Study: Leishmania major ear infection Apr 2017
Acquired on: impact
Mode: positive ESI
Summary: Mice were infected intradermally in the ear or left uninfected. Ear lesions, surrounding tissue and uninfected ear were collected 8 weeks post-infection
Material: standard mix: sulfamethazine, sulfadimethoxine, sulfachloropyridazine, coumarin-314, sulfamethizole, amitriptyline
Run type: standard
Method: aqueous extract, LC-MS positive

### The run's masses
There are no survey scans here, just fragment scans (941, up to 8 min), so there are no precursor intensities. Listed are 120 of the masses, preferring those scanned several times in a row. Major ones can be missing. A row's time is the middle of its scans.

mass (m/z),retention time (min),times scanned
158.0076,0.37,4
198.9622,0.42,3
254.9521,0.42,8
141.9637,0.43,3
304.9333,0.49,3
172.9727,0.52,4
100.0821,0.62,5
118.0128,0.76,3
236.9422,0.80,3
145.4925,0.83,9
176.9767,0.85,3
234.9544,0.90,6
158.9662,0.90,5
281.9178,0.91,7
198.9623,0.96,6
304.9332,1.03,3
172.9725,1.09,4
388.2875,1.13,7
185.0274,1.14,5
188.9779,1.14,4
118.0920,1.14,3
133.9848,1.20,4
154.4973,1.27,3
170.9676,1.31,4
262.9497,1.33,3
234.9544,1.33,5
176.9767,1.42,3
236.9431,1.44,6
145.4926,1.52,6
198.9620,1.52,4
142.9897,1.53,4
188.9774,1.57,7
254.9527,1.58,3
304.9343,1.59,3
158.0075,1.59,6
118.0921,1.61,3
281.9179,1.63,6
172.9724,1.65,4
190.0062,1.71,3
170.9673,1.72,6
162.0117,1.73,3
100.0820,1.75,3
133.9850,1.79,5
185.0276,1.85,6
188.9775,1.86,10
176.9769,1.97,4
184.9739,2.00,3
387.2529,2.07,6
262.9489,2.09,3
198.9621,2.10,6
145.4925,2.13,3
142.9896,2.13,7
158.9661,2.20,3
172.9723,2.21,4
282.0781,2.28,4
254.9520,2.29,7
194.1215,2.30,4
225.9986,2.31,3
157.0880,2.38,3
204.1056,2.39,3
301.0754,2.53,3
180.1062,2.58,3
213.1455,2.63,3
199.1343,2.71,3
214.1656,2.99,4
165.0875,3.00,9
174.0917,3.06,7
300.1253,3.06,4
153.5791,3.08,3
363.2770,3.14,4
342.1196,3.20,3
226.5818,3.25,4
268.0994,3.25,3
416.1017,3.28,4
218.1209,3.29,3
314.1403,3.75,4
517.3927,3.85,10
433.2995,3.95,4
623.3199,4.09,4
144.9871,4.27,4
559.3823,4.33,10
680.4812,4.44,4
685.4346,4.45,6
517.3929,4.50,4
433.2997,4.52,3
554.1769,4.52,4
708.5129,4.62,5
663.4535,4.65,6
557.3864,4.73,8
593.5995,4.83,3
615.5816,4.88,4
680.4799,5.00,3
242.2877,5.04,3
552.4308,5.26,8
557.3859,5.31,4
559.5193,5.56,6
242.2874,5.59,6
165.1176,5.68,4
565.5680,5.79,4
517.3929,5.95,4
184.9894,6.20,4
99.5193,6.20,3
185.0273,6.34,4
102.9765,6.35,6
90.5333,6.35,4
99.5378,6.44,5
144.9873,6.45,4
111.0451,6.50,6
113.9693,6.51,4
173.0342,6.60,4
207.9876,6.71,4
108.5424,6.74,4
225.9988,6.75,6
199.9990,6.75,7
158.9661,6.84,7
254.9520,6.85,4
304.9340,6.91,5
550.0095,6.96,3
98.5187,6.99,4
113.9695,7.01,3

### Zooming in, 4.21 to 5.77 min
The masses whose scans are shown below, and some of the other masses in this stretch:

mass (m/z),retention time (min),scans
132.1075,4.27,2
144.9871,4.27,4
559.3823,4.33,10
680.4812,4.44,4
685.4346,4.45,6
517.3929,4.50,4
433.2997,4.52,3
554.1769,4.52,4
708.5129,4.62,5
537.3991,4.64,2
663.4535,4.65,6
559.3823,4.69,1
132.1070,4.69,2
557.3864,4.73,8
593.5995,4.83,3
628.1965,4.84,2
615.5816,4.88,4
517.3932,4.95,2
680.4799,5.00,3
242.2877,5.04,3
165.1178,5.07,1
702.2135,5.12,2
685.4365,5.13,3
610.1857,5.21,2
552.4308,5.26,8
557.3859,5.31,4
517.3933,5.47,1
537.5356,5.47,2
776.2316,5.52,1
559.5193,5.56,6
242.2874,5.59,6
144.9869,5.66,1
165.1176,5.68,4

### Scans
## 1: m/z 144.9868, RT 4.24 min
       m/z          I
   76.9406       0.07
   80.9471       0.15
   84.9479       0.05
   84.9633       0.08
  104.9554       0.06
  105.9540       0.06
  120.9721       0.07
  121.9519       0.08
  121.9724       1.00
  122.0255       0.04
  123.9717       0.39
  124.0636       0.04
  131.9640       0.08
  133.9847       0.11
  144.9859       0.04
Reads as inorganic or metal-containing ion. (p = 0.80)

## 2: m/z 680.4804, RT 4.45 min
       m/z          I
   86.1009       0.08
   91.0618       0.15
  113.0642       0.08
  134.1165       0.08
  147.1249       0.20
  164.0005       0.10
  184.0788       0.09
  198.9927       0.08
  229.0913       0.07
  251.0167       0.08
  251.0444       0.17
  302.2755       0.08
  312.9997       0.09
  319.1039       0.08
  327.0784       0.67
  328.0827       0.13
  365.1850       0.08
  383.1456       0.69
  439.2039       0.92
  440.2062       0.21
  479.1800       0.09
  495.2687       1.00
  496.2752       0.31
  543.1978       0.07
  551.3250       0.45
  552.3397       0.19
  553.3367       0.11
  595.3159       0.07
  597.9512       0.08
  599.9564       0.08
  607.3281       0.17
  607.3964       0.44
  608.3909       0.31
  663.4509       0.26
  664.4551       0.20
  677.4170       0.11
Best ion formula, uncertain: C42H67NO4P+. (p = 0.85). Class: Organic phosphoric acids and derivatives.
Peak assignments: 327.0784: C18H16O4P+; 383.1456: C22H24O4P+; 439.2039: C26H32O4P+; 495.2687: C30H40O4P+ (C12H27N lost); 607.3964: C38H56O4P+ (C4H11N lost); 608.3909: C37H55NO4P+ (C5H12 lost); 664.4551: C41H63NO4P+ (CH4 lost)

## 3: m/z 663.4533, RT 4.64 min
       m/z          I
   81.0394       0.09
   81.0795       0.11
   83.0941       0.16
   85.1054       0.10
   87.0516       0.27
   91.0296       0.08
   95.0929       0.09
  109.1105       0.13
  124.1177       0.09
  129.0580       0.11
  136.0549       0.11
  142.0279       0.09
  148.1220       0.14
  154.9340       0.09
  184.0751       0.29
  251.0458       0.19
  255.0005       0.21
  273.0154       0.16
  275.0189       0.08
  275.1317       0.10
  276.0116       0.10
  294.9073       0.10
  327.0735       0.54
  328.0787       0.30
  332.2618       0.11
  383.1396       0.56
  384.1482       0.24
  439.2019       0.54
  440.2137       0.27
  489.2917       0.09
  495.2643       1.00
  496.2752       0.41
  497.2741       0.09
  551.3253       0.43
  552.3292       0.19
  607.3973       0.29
Ion formula C42H64O4P+; adduct and structure open. (p = 0.99). Class: Organic phosphoric acids and derivatives.
Possible structures for C42H63O4P [M+H]+ (probability): Tris(2,4-di-tert-butylphenyl)phosphate, CC(C)(C)c1ccc(OP(=O)(Oc2ccc(C(C)(C)C)cc2C(C)(C)C)Oc2ccc(C(C)(C)C)cc2C(C)(C)C)c(C(C)(C)C)c1, p=0.19; tris(2,6-ditert-butylphenyl) phosphate, CC(C)(C)c1cccc(C(C)(C)C)c1OP(=O)(Oc1c(C(C)(C)C)cccc1C(C)(C)C)Oc1c(C(C)(C)C)cccc1C(C)(C)C, p=0.04; not listed, p=0.77
Peak assignments: 251.0458: C12H12O4P+; 383.1396: C22H24O4P+; 439.2019: C26H32O4P+; 495.2643: C30H40O4P+ (C12H24 lost); 607.3973: C38H56O4P+ (C4H8 lost)

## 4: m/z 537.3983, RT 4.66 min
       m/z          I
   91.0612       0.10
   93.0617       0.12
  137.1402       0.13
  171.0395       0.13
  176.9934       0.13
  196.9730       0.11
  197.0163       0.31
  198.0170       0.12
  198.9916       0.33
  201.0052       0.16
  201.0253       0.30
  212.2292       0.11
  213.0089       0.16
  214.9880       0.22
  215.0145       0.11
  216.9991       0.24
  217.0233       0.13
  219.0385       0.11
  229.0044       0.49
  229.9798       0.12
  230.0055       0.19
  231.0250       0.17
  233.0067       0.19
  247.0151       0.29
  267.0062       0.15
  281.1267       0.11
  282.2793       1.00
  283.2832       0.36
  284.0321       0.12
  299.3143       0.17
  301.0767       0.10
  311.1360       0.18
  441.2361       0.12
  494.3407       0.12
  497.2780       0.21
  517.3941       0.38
Mass differences fit HF to 517.3941. No confident formula. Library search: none.

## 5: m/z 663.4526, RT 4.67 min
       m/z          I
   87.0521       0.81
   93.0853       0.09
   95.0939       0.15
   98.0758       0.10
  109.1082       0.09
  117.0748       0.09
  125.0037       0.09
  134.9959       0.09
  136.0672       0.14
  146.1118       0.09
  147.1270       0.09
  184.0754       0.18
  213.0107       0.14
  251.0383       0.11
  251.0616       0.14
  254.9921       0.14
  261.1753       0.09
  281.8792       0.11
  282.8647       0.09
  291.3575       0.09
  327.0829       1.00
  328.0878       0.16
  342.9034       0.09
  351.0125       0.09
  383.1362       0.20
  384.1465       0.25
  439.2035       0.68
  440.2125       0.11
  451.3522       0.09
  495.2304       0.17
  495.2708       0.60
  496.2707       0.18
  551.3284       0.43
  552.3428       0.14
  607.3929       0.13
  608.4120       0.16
Best ion formula, uncertain: C42H64O4P+.

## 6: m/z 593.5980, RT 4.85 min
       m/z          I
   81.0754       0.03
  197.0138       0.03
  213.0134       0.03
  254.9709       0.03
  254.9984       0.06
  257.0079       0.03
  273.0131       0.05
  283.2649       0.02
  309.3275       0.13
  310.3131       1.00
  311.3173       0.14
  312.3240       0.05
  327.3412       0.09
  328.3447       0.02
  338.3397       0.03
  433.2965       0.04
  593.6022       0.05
Ranked ion formulas (unconfirmed): C38H77N2O2+, score 0.59. The first would be C38H76N2O2 as [M+H]+. Assuming C38H77N2O2+: fragments: 327.3412 C20H43N2O+, 310.3131 C20H40NO+, 309.3275 C20H41N2+. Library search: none.

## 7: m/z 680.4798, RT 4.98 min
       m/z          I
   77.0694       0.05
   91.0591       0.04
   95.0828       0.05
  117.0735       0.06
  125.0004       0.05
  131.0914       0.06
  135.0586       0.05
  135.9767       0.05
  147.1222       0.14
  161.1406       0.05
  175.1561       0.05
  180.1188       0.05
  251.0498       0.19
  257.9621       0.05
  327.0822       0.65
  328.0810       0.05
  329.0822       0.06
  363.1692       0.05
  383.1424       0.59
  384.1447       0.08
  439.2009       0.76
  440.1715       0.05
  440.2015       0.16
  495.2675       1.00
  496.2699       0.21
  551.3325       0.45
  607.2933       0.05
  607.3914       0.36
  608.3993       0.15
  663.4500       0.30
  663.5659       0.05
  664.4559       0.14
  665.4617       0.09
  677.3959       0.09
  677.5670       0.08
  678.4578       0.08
Tentatively Tris(2,4-di-tert-butylphenyl)phosphate, CC(C)(C)c1ccc(OP(=O)(Oc2ccc(C(C)(C)C)cc2C(C)(C)C)Oc2ccc(C(C)(C)C)cc2C(C)(C)C)c(C(C)(C)C)c1 (C42H63O4P, [M+NH4]+). (p = 0.69). Class: Organic phosphoric acids and derivatives.
Possible structures for C42H63O4P [M+NH4]+ (probability): Tris(2,4-di-tert-butylphenyl)phosphate, CC(C)(C)c1ccc(OP(=O)(Oc2ccc(C(C)(C)C)cc2C(C)(C)C)Oc2ccc(C(C)(C)C)cc2C(C)(C)C)c(C(C)(C)C)c1, p=0.69; not listed, p=0.31
Peak assignments: 125.0004: C2H6O4P+; 383.1424: C22H24O4P+; 495.2675: C30H40O4P+ (C12H27N lost); 551.3325: C34H48O4P+ (C8H19N lost); 607.3914: C38H56O4P+ (C4H11N lost)

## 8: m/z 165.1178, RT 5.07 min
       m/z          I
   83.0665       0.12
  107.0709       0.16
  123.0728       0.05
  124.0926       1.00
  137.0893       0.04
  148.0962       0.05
No confident formula. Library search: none.

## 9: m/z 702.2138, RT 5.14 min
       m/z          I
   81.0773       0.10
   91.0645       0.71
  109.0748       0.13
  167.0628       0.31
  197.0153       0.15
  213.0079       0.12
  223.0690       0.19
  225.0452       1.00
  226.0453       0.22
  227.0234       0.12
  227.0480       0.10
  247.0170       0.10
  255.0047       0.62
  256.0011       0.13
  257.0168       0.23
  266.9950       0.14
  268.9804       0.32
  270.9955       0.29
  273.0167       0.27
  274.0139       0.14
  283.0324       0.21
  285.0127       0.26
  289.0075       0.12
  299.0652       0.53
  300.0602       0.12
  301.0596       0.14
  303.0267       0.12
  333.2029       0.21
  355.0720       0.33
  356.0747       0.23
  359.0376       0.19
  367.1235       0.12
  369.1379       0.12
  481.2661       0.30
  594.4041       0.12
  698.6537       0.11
Reads as siloxane background ion. This scan alone may not settle the call. (p = 0.93)

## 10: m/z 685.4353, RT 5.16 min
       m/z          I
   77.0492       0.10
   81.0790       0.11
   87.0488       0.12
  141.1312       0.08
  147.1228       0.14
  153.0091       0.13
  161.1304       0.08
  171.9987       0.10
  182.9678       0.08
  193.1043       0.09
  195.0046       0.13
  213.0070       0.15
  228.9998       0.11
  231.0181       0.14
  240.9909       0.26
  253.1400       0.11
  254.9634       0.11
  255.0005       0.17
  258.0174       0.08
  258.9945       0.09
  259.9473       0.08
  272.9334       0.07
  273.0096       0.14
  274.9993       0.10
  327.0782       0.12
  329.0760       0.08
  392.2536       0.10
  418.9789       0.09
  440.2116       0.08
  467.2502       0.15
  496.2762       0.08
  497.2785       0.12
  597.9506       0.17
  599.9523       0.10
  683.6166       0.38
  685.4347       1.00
Best ion formula, uncertain: C42H63NaO4P+. Another ion of the same compound would help confirm this.

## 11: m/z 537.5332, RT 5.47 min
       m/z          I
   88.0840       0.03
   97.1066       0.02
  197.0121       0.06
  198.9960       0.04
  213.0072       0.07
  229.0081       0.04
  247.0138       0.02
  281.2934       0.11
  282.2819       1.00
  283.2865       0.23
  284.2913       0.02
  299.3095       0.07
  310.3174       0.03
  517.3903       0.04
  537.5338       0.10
[M+H]+ of C34H68N2O2; a weak lead is N-[2-(hexadecanoylamino)ethyl]hexadecanamide, CCCCCCCCCCCCCCCC(=O)NCCNC(=O)CCCCCCCCCCCCCCC or something close to it. (p = 0.64). Class: Fatty Acyls. This scan alone may not settle the call.
Peak assignments: 282.2819: C18H36NO+; 299.3095: C18H39N2O+; 537.5338: C34H69N2O2+ precursor

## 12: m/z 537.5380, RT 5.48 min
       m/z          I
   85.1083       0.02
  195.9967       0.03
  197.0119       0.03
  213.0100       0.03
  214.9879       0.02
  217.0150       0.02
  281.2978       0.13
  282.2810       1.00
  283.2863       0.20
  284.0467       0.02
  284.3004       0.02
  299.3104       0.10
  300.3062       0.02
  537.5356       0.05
[M+H]+ of C34H68N2O2; a weak lead is N-[2-(hexadecanoylamino)ethyl]hexadecanamide, CCCCCCCCCCCCCCCC(=O)NCCNC(=O)CCCCCCCCCCCCCCC or something close to it. This scan alone may not settle the call. (p = 0.53).
Peak assignments: 281.2978: C18H37N2+; 282.2810: C18H36NO+; 537.5356: C34H69N2O2+ precursor

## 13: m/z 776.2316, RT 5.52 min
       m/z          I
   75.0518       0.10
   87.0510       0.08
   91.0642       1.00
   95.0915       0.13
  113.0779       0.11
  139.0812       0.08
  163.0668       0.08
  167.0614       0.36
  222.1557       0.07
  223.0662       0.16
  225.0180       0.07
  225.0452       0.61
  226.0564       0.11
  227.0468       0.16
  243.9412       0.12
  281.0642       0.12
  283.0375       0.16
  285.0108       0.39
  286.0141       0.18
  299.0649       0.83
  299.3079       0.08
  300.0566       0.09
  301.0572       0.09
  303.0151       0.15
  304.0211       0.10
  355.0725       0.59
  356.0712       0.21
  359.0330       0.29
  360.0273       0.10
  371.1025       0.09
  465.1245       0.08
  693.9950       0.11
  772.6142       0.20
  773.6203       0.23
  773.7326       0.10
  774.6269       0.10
Reads as siloxane background ion. (p = 0.95)

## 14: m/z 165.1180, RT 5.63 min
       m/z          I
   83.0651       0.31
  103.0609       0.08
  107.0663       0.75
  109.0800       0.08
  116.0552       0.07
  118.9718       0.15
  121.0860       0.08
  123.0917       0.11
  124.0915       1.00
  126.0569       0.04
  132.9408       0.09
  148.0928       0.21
Mass differences fit NH3 to 148.0928. No confident formula. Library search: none.

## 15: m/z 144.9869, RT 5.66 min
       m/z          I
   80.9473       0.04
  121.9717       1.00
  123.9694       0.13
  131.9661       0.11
Reads as inorganic or metal-containing ion. (p = 0.80)

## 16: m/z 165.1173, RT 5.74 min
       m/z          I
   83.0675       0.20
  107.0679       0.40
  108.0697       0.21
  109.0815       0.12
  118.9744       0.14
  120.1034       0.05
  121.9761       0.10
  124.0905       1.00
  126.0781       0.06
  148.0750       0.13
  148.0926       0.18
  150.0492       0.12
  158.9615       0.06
Mass differences fit NH3 to 148.0926. No confident formula. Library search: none.

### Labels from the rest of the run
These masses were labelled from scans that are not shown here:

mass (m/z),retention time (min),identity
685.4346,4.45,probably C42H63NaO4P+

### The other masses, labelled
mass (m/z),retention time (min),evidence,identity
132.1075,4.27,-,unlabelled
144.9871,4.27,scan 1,probably an inorganic or metal-containing ion
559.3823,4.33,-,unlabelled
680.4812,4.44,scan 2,tentatively C42H67NO4P+
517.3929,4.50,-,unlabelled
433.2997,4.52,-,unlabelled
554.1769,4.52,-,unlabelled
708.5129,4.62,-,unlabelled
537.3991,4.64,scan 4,unlabelled
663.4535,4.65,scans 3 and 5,C42H64O4P+
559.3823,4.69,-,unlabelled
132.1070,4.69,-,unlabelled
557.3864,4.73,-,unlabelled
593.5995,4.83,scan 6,unlabelled
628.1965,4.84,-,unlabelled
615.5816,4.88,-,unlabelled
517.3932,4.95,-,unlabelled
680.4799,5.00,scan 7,"tentatively Tris(2,4-di-tert-butylphenyl)phosphate, C42H63O4P [M+NH4]+, usually a lab contaminant"
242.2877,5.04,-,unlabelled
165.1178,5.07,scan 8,unlabelled
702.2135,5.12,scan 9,probably a siloxane background ion
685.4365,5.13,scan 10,tentatively C42H63NaO4P+
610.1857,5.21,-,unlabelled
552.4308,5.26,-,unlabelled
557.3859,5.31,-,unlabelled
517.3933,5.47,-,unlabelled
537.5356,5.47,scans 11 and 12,"tentatively N-[2-(hexadecanoylamino)ethyl]hexadecanamide or an isomer, C34H68N2O2 [M+H]+, usually a lab contaminant"
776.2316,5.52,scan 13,probably a siloxane background ion
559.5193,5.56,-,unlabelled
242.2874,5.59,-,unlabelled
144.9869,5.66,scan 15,probably an inorganic or metal-containing ion
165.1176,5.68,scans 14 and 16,unlabelled